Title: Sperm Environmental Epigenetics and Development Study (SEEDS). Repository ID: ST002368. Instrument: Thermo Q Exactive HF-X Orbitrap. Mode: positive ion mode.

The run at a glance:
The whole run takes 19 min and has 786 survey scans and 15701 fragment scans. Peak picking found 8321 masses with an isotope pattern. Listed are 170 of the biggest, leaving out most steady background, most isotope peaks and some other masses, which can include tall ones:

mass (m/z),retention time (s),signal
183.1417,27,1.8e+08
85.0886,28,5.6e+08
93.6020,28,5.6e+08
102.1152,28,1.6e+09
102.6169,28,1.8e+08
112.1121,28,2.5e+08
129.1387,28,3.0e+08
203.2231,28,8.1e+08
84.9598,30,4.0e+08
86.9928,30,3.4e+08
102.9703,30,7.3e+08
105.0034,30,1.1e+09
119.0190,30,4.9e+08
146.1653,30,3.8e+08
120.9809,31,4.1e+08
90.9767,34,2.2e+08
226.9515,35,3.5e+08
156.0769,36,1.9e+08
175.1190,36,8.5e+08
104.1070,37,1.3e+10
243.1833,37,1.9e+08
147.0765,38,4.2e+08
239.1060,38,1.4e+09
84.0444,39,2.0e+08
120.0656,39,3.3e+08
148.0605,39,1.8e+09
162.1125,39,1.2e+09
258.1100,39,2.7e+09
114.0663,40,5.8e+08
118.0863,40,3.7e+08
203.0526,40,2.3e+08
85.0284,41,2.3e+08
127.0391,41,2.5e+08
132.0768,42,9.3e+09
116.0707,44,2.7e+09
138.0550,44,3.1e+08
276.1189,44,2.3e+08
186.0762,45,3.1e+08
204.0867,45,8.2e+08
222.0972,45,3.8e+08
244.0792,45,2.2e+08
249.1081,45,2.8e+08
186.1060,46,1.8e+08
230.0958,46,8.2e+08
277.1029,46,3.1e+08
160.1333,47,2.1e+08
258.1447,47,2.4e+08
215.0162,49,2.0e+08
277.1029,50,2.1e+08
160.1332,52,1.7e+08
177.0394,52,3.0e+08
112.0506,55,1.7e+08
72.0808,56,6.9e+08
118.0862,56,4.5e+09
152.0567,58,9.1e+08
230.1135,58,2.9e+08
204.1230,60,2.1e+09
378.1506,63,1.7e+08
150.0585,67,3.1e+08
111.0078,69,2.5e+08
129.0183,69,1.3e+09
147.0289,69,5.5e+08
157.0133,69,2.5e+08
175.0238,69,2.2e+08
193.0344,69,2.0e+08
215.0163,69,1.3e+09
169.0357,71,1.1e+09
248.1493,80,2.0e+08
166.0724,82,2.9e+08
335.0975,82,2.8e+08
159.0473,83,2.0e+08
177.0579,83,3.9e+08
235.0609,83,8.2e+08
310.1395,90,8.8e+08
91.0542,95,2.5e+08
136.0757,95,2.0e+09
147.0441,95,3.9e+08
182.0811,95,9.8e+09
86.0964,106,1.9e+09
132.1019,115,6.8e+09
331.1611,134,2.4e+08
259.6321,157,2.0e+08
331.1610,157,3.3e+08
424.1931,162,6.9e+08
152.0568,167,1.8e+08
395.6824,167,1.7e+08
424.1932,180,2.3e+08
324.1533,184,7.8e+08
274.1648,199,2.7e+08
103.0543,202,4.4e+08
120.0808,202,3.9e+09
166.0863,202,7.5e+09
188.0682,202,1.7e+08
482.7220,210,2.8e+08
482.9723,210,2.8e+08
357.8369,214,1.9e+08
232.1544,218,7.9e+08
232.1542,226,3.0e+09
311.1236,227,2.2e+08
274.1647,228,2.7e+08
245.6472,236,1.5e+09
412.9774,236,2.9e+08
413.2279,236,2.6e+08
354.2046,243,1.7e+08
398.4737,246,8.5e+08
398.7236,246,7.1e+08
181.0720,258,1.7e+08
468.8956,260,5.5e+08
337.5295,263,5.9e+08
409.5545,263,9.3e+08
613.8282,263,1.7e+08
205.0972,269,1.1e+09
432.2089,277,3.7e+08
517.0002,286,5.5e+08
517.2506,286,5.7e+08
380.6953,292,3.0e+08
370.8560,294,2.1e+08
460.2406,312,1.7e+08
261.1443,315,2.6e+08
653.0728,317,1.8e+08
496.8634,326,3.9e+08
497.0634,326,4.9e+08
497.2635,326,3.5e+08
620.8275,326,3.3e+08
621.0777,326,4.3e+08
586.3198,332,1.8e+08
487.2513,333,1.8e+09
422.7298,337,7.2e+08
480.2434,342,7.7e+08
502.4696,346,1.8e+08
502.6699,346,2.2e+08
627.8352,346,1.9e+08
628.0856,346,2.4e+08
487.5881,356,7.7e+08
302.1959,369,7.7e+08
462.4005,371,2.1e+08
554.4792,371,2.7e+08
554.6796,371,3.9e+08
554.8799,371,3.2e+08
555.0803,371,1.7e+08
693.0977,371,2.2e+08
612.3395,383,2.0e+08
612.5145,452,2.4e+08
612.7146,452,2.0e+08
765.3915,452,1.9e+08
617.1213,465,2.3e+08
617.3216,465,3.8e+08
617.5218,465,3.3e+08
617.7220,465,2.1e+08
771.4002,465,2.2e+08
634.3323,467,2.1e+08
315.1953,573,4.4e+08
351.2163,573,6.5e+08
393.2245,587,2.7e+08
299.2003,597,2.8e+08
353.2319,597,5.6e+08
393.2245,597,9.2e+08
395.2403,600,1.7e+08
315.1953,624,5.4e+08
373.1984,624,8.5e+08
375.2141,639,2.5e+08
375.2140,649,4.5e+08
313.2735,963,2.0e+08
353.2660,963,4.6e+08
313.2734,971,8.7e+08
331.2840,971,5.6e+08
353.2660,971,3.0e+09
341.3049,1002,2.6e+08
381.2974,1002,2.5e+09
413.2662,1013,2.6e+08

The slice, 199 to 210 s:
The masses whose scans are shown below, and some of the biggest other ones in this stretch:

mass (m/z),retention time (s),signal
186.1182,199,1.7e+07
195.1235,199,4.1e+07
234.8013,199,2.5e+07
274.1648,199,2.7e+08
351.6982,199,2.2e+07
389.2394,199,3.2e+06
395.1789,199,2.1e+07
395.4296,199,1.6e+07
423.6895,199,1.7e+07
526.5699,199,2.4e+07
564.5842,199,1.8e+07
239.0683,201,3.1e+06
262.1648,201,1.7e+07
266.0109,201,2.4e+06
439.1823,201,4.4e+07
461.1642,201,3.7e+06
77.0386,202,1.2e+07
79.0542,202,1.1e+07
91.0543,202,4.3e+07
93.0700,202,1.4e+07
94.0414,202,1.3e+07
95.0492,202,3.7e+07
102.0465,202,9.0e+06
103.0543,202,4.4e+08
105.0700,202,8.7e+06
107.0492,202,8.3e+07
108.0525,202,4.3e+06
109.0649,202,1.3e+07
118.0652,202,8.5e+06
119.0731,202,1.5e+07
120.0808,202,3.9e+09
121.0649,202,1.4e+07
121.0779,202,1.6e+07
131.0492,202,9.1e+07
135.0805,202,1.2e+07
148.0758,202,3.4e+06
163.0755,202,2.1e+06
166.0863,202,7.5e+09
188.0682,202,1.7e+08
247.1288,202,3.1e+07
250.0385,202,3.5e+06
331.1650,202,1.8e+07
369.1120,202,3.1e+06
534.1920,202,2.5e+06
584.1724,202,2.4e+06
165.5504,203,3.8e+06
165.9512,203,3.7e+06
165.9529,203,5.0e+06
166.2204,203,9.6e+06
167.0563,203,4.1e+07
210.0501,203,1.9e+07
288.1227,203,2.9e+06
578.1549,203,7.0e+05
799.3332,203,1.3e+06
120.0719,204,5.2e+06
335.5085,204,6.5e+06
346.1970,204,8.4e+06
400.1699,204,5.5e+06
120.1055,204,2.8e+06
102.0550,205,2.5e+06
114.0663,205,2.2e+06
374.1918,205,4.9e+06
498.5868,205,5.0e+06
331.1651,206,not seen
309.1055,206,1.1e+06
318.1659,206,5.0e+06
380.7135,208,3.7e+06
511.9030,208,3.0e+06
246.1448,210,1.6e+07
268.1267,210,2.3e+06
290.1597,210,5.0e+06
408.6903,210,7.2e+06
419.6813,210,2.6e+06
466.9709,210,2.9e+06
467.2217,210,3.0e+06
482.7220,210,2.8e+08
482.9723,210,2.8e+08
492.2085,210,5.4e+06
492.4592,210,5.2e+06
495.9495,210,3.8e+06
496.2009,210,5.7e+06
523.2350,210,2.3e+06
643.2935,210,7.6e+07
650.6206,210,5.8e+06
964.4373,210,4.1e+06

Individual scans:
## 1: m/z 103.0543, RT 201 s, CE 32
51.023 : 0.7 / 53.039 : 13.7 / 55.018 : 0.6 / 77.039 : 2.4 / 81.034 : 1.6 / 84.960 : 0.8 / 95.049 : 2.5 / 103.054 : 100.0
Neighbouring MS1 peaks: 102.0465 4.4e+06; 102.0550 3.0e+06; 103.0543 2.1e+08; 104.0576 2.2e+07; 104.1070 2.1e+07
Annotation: Ion formula C8H7+; adduct and structure open. May be an in-source fragment.
Fragment ions: m/z 51.023 C4H3+ (loss of C4H4); m/z 53.039 C4H5+ (loss of C4H2); m/z 77.039 C6H5+ (loss of C2H2); m/z 103.054 C8H7+ (precursor)

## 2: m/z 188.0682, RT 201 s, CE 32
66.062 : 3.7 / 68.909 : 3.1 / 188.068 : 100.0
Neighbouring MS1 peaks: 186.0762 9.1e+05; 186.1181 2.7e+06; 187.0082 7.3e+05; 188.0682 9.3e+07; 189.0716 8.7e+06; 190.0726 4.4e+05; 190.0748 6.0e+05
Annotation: Ion formula C9H11NNaO2+; adduct and structure open. Another ion of the same compound would help confirm this.

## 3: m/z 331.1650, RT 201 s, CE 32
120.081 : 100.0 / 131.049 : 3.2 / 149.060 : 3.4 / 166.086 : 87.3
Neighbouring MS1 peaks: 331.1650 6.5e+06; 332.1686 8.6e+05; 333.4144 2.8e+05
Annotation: Elutes with scan 2, and together they fit one molecule, C9H11NO2, as [M+Na]+ there and [2M+H]+ here. The ion is then C18H23N2O4+.
Fragment ions: m/z 120.081 C8H10N+; m/z 166.086 C9H12NO2+ (loss of C9H11NO2)

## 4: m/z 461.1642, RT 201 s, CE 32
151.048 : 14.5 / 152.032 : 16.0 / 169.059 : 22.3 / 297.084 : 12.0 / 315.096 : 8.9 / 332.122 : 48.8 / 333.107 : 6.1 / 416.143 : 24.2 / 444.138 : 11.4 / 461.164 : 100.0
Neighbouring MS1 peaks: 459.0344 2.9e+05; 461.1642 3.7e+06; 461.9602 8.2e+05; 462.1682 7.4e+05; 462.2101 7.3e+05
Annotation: Ion C19H26N4NaO8+, likely [M+Na]+ of C19H26N4O8; structure open.
Fragment ions: m/z 151.048 C5H8N2NaO2+; m/z 152.032 C5H7NNaO3+; m/z 169.059 C5H10N2NaO3+; m/z 315.096 C14H16N2NaO5+ (loss of C5H10N2O3); m/z 332.122 C14H19N3NaO5+ (loss of C5H7NO3); m/z 333.107 C14H18N2NaO6+ (loss of C5H8N2O2); m/z 416.143 C18H23N3NaO7+ (loss of CH3NO); m/z 444.138 C19H23N3NaO8+ (loss of NH3); m/z 461.164 C19H26N4NaO8+ (precursor)
Candidates for C19H26N4O8 [M+Na]+, with the chance of each: NC(=O)CCC(NC(=O)C(Cc1ccc(O)cc1)NC(=O)CCC(N)C(=O)O)C(=O)O (in silico) (11%); Glu-Tyr-Gln, NC(=O)CCC(NC(=O)C(Cc1ccc(O)cc1)NC(=O)C(N)CCC(=O)O)C(=O)O (5%); none of these (84%)

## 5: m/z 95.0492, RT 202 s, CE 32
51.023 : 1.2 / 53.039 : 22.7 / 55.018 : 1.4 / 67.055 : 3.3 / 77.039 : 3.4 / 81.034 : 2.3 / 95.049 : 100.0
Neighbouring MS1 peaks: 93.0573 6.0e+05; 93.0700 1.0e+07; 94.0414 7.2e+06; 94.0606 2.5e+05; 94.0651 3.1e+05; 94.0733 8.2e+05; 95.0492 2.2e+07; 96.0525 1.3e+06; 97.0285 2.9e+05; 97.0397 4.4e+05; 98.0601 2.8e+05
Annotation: Ion formula C6H7O+; adduct and structure open.
Fragment ions: m/z 51.023 C4H3+ (loss of C2H4O); m/z 53.039 C4H5+ (loss of C2H2O); m/z 55.018 C3H3O+ (loss of C3H4); m/z 67.055 C5H7+ (loss of CO); m/z 77.039 C6H5+ (loss of H2O); m/z 81.034 C5H5O+ (loss of CH2); m/z 95.049 C6H7O+ (precursor)

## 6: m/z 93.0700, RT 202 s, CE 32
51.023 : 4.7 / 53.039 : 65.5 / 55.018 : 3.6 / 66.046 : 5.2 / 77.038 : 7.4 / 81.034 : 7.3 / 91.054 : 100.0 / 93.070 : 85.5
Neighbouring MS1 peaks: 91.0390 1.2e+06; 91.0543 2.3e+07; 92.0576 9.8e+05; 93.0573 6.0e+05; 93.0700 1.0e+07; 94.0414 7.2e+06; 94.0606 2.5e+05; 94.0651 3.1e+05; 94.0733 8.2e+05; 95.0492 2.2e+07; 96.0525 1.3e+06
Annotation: Ion formula C7H9+; adduct and structure open.

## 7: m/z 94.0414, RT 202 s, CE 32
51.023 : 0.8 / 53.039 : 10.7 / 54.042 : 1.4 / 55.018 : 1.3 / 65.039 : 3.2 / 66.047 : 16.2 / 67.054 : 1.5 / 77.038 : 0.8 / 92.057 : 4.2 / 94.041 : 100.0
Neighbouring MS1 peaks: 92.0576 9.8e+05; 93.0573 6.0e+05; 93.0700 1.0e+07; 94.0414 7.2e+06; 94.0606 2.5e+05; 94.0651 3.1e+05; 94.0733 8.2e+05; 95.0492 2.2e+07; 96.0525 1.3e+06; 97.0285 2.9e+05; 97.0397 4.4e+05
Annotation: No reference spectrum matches. No confident formula. Neutral losses: CO to 66.047. Small ions: 77.038 C6H5+, 65.039 C5H5+, 55.018 C3H3O+, 53.039 C4H5+.

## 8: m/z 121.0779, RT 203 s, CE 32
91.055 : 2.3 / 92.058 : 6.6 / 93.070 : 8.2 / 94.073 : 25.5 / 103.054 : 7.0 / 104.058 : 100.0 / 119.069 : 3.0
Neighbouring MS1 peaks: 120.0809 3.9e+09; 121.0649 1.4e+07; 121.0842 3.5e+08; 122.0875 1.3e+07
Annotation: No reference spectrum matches. No confident formula. Small ions: 93.070 C7H9+. The spectrum may be mixed.

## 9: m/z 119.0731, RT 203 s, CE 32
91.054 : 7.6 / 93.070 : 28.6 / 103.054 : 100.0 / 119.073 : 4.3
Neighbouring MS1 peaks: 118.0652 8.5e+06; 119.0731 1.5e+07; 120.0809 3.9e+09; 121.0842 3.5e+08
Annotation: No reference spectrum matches. No confident formula. Small ions: 103.054 C8H7+, 91.054 C7H7+.

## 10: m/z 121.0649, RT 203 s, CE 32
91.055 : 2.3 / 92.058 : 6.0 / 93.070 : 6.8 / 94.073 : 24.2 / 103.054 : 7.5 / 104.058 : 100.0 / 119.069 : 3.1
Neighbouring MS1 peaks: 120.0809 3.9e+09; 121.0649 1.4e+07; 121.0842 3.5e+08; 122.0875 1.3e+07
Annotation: Ion formula C8H9O+; adduct and structure open. The spectrum may be mixed.

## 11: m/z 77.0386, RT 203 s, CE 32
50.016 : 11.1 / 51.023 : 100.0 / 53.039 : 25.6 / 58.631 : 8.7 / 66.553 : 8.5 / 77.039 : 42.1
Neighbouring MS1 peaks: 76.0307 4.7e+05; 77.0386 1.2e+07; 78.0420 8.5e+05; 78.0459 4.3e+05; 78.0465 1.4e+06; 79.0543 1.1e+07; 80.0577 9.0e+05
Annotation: Comes out with scan 1, which has this ion among its fragments, so it may be a piece broken off in the ion source. Going by this scan only: Ion formula C6H5+; adduct and structure open.
Fragment ions: m/z 50.016 C4H2+•; m/z 51.023 C4H3+ (loss of C2H2); m/z 77.039 C6H5+ (precursor)

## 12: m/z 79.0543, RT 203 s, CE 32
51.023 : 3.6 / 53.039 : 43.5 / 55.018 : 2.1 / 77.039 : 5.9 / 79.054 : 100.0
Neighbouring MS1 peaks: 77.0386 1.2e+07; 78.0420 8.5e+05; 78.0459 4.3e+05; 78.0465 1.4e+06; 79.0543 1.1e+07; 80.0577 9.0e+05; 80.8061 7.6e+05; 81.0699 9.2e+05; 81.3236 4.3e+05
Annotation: Ion formula C6H7+; adduct and structure open.
Fragment ions: m/z 51.023 C4H3+ (loss of C2H4); m/z 53.039 C4H5+ (loss of C2H2); m/z 79.054 C6H7+ (precursor)

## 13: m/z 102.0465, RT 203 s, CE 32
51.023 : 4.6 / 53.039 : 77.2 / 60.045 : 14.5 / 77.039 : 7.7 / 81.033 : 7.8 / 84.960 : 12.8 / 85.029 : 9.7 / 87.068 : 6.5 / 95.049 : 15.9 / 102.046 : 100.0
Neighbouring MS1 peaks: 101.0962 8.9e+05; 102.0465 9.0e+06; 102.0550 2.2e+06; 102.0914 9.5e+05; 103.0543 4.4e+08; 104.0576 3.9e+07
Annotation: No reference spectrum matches. No confident formula.

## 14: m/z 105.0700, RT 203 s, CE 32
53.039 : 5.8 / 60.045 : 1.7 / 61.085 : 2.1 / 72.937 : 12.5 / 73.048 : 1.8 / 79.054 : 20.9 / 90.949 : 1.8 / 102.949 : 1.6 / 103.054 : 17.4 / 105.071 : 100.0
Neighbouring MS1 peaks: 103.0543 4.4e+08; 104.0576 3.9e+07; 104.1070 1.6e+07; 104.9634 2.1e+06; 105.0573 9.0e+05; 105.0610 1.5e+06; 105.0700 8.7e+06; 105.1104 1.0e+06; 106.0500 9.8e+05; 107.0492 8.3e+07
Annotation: Ion formula C8H9+; adduct and structure open.

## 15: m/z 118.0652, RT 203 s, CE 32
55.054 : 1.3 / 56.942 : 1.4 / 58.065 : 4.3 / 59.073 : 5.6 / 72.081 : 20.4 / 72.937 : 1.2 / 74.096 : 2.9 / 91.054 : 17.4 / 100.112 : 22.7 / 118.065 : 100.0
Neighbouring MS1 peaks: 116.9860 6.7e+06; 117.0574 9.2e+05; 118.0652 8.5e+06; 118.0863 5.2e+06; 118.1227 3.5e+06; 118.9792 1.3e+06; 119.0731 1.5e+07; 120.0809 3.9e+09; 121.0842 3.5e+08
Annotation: Ion formula C8H8N+; adduct and structure open. The spectrum may be mixed.

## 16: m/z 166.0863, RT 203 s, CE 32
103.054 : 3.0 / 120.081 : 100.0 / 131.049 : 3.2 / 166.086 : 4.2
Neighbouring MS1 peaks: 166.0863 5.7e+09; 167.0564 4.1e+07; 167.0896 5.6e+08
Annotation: Comes out with scan 2, and the two masses fit one molecule, C9H11NO2, as [M+Na]+ there and [M+H]+ here. [M+H]+, C9H11NO2, NC(Cc1ccccc1)C(=O)O, Phenylalanine [level 2].
Fragment ions: m/z 103.054 C8H7+ (loss of CH5NO2); m/z 120.081 C8H10N+ (loss of CH2O2); m/z 131.049 C9H7O+ (loss of H2O + NH3); m/z 166.086 C9H12NO2+ (precursor)

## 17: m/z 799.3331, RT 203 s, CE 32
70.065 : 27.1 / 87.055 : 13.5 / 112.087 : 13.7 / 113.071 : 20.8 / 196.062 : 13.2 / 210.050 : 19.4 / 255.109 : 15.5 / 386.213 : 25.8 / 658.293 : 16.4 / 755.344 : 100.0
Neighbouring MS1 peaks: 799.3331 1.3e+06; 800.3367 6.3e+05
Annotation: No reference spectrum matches. No confident formula. Neutral losses: CO2 to 755.344. Small ions: 113.071 C5H9N2O+, 112.087 C5H10N3+, 87.055 C3H7N2O+, 70.065 C4H8N+. Possible markers: 70.065 (proline immonium).

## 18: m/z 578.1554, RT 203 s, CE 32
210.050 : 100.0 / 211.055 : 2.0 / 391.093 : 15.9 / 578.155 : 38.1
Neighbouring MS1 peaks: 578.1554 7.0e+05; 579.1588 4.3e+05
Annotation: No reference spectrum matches. No confident formula.

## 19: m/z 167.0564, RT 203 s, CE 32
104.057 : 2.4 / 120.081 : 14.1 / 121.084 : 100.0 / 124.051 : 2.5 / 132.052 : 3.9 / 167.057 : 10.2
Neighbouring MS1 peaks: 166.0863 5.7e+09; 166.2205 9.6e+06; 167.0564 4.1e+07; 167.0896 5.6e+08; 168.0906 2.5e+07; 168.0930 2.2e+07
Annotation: Ion formula C6H7N4O2+; adduct and structure open. A better scan would help confirm this. Much of the strong signal is not assigned to this ion. The spectrum may be mixed.

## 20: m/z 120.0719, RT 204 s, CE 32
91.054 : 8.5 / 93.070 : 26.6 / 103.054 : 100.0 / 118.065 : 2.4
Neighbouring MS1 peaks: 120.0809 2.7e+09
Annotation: Tentative composition C8H8N+. What was isolated is the M+2 isotope of that ion. The spectrum may be mixed.

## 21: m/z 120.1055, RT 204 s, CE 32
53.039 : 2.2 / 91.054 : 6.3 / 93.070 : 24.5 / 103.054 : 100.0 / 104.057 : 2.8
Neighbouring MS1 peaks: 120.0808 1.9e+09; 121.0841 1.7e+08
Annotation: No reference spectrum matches. No confident formula. The spectrum may be mixed.

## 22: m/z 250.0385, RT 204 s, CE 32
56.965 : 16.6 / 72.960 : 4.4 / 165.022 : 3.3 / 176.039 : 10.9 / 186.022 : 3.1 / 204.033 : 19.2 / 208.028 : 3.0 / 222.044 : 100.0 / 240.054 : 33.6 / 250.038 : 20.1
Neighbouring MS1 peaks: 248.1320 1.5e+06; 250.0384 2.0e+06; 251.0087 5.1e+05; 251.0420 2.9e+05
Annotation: Likely metal adduct ion. A better scan would help confirm this.

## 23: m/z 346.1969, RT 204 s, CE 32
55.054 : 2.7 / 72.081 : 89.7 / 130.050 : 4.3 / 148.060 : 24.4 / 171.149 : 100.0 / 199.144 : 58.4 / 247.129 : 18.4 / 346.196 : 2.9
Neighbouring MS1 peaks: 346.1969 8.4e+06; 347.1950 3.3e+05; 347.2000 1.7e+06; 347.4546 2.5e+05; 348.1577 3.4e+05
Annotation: [M+H]+ of C15H27N3O6; a weak lead is Val-Val-Glu, CC(C)C(N)C(=O)NC(C(=O)NC(CCC(=O)O)C(=O)O)C(C)C or something close to it. Class: Polypeptides.
Fragment ions: m/z 72.081 C4H10N+; m/z 130.050 C5H8NO3+; m/z 148.060 C5H10NO4+ (loss of C10H18N2O2); m/z 171.149 C9H19N2O+ (loss of C6H9NO5); m/z 199.144 C10H19N2O2+ (loss of C5H9NO4); m/z 247.129 C10H19N2O5+ (loss of C5H9NO); m/z 346.196 C15H28N3O6+ (precursor)

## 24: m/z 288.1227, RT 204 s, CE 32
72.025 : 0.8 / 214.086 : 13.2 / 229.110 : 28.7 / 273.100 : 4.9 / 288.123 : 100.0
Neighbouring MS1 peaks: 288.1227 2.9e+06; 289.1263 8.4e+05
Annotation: Ion formula C16H18NO4+; adduct and structure open.
Fragment ions: m/z 214.086 C13H12NO2+ (loss of C3H6O2); m/z 229.110 C14H15NO2+•; m/z 273.100 C15H15NO4+•; m/z 288.123 C16H18NO4+ (precursor)

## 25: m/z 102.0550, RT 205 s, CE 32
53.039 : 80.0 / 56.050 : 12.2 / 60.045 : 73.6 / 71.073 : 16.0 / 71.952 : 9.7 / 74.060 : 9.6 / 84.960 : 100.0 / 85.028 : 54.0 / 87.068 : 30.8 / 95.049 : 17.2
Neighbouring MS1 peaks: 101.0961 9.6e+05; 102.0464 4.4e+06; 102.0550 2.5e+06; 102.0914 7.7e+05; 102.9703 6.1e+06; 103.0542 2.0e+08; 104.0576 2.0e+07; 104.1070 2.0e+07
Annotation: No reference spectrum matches. No confident formula. Neutral losses: NH3 to 85.028, C2H2O to 60.045. Small ions: 85.028 C4H5O2+, 74.060 C3H8NO+, 60.045 C2H6NO+, 56.050 C3H6N+, 53.039 C4H5+. The spectrum may be mixed.

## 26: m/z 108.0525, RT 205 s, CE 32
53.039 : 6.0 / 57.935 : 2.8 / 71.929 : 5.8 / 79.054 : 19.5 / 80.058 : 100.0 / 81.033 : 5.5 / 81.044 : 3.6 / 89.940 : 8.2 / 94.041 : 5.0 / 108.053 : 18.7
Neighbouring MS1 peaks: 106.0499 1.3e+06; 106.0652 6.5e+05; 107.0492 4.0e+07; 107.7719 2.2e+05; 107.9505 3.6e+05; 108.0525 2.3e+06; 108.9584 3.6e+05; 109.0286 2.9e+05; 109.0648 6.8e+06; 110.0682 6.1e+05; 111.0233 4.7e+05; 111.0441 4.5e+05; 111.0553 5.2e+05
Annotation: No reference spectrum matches. No confident formula. Neutral losses: CO to 80.058.

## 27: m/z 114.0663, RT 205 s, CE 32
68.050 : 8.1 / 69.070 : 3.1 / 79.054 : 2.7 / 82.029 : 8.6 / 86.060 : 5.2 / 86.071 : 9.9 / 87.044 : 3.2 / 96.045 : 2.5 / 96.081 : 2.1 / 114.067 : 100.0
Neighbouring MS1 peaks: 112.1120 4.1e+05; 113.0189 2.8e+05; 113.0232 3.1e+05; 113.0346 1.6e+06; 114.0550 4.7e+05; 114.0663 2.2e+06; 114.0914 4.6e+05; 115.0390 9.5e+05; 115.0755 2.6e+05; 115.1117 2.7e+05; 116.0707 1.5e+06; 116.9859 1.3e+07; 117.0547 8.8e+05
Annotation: [M+H]+ of C4H7N3O; probably Creatinine, CN1CC(=O)NC1=N or a near isomer.

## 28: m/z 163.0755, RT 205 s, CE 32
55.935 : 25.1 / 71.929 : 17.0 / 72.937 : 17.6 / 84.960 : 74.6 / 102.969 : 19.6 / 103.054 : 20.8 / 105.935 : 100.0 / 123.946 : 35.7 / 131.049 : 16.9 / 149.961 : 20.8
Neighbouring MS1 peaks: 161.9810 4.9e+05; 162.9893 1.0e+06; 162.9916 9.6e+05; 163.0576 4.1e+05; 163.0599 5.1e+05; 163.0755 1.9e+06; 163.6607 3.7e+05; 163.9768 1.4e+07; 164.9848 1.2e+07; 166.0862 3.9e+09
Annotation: Likely inorganic or metal-containing ion. The spectrum may be mixed.

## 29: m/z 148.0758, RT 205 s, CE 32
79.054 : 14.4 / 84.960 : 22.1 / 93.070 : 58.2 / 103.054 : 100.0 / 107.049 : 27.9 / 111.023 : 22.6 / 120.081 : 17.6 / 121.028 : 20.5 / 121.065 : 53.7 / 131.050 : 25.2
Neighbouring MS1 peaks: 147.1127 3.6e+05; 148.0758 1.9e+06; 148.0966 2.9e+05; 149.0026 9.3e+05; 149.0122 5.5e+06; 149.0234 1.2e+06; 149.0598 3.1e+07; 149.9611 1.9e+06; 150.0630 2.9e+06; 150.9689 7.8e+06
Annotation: Ion formula C9H10NO+; adduct and structure open.
Fragment ions: m/z 79.054 C6H7+ (loss of C3H3NO); m/z 93.070 C7H9+ (loss of C2HNO); m/z 103.054 C8H7+ (loss of CH3NO); m/z 107.049 C7H7O+ (loss of C2H3N); m/z 120.081 C8H10N+ (loss of CO); m/z 121.065 C8H9O+ (loss of HCN); m/z 131.050 C9H7O+ (loss of NH3)
Candidates for C9H11NO2 [M+H-H2O]+, with the chance of each: Phenylalanine, NC(Cc1ccccc1)C(=O)O (37%); 3-amino-3-phenylpropionic acid, NC(CC(=O)O)c1ccccc1 (7%); none of these (56%)

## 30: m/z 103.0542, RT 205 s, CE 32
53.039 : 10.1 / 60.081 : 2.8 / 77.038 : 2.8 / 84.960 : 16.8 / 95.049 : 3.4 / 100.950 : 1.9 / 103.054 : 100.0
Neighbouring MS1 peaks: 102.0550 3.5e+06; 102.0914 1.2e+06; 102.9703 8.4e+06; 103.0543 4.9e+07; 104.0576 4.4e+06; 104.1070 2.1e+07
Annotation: Ion formula C8H7+; adduct and structure open. May be an in-source fragment.

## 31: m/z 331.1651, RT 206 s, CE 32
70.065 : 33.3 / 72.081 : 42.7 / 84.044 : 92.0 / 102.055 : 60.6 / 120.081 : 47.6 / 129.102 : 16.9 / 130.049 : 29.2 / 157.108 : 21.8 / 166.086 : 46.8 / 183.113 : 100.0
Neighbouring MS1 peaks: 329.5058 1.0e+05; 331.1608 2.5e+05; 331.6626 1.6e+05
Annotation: Tentative composition C18H23N2O4+. A better scan would help confirm this.
Fragment ions: m/z 70.065 C4H8N+; m/z 72.081 C4H10N+; m/z 84.044 C4H6NO+; m/z 102.055 C4H8NO2+; m/z 120.081 C8H10N+; m/z 129.102 C6H13N2O+; m/z 130.049 C5H8NO3+; m/z 166.086 C9H12NO2+ (loss of C9H11NO2); m/z 183.113 C9H15N2O2+ (loss of C9H8O2)

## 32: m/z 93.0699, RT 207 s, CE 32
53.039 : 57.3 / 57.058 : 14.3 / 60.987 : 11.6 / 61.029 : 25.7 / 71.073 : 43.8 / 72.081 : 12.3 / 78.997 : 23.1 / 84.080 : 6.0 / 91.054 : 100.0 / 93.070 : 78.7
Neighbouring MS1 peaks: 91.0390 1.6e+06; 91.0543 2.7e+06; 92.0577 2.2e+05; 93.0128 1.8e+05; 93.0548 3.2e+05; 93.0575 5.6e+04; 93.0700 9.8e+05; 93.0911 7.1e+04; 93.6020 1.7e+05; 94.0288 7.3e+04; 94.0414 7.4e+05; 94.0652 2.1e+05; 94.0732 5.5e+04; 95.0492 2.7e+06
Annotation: Ion formula C7H9+; adduct and structure open. May be an in-source fragment.

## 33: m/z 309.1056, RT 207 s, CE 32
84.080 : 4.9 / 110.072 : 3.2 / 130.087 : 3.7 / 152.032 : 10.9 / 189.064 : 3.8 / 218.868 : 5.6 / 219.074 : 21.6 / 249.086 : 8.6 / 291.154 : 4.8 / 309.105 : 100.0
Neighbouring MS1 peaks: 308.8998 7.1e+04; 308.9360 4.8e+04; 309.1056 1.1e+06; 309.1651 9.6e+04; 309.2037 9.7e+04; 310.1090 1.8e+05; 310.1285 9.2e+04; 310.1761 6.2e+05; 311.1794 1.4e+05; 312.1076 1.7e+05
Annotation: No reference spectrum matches. Tentative formulas, best first: C12H18N2NaO6+ 0.15. Neutral losses: C2H4O2 to 249.086. Small ions: 130.087 C6H12NO2+, 84.080 C5H10N+. Possible markers: 84.080 (lysine or pipecolate immonium).

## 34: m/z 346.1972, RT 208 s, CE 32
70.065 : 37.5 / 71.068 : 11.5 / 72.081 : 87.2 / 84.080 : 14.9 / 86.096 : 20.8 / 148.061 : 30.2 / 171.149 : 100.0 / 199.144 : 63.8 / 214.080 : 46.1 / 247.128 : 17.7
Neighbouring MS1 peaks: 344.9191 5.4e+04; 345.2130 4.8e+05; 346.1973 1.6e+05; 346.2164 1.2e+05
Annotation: [M+H]+ of C15H27N3O6; a weak lead is Val-Val-Glu, CC(C)C(N)C(=O)NC(C(=O)NC(CCC(=O)O)C(=O)O)C(C)C or something close to it.
Fragment ions: m/z 70.065 C4H8N+; m/z 72.081 C4H10N+; m/z 84.080 C5H10N+; m/z 86.096 C5H12N+; m/z 148.061 C5H10NO4+ (loss of C10H18N2O2); m/z 171.149 C9H19N2O+ (loss of C6H9NO5); m/z 199.144 C10H19N2O2+ (loss of C5H9NO4); m/z 247.128 C10H19N2O5+ (loss of C5H9NO)
Candidates for C15H27N3O6 [M+H]+, with the chance of each: Val-Val-Glu, CC(C)C(N)C(=O)NC(C(=O)NC(CCC(=O)O)C(=O)O)C(C)C (35%); none of these (65%)

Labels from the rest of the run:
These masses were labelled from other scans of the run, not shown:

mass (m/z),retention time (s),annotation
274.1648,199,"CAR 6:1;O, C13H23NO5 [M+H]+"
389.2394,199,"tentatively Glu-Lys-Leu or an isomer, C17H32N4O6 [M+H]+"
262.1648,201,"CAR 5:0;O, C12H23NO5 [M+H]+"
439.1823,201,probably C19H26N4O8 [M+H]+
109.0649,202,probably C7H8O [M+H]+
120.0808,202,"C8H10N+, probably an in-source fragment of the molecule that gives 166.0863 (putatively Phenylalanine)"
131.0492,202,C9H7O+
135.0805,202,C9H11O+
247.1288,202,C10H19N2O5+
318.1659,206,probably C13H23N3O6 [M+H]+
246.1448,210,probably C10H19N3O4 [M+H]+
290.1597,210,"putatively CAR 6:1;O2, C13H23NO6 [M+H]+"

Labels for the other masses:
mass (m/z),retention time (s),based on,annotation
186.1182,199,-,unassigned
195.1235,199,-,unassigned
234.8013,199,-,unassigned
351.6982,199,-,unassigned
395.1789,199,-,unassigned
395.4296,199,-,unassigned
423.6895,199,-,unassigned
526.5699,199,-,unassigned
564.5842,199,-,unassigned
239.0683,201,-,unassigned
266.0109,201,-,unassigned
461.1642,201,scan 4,probably C19H26N4O8 [M+Na]+
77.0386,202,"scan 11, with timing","C6H5+, probably an in-source fragment of the molecule that gives 95.0492 (C6H7O+)"
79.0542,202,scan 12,C6H7+
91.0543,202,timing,probably [M+H-H2O]+ of the molecule that gives 109.0649 (C7H8O)
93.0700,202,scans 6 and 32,probably C7H9+
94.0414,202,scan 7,unassigned
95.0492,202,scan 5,C6H7O+
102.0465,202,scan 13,unassigned
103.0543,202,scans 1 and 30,C8H7+
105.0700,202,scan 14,probably C8H9+
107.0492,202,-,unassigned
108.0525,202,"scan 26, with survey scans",probably an isotope peak of 107.0492
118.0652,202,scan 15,probably C8H8N+ (the spectrum may be mixed)
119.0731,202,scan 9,unassigned
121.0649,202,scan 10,probably C8H9O+ (the spectrum may be mixed)
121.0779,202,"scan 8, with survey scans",probably an isotope peak of 120.0808
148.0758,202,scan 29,C9H10NO+
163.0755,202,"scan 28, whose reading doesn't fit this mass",unassigned
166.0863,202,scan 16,"putatively Phenylalanine, C9H11NO2 [M+H]+"
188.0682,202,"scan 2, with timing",probably [M+Na]+ of the molecule that gives 166.0863 (putatively Phenylalanine)
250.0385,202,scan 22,probably a metal adduct ion
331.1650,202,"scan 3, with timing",probably [2M+H]+ of the molecule that gives 166.0863 (putatively Phenylalanine)
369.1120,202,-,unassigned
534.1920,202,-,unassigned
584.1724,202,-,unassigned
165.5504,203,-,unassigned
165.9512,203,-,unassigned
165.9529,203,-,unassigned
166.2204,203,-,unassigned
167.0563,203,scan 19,probably C6H7N4O2+ (the spectrum may be mixed)
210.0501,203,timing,probably [M+2Na-H]+ of the molecule that gives 166.0863 (putatively Phenylalanine)
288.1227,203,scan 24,C16H18NO4+
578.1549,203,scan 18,unassigned
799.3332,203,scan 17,unassigned
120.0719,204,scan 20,perhaps an isotope peak of C8H8N+
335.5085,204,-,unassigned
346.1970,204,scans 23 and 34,"tentatively Val-Val-Glu or an isomer, C15H27N3O6 [M+H]+"
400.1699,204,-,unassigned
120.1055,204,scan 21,unassigned
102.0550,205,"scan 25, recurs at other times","unassigned (perhaps background, or a peak's tail)"
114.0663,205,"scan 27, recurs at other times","likely Creatinine or an isomer, C4H7N3O [M+H]+ (perhaps background, or a peak's tail)"
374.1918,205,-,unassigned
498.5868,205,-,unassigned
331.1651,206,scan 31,"tentatively C18H23N2O4+ (not in the survey scan, so doubtful)"
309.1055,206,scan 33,unassigned
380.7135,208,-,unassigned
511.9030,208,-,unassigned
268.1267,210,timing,probably [M+Na]+ of the molecule that gives 246.1448 (C10H19N3O4)
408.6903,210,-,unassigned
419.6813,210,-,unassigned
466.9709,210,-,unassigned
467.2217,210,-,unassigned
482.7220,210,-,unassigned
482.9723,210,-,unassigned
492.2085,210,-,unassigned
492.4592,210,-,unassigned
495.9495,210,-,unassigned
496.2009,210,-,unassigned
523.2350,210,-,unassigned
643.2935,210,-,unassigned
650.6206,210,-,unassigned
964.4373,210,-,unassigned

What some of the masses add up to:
- At 202 s, 5 masses probably come from one molecule, putatively Phenylalanine (C9H11NO2): 166.0863 [M+H]+, 188.0682 [M+Na]+, 210.0501 [M+2Na-H]+, 331.1650 [2M+H]+ and 120.0808 fragment.
- At 202 s, 2 masses probably come from one molecule, C7H8O: 109.0649 [M+H]+ and 91.0543 [M+H-H2O]+.
- At 210 s, 2 masses probably come from one molecule, C10H19N3O4: 246.1448 [M+H]+ and 268.1267 [M+Na]+.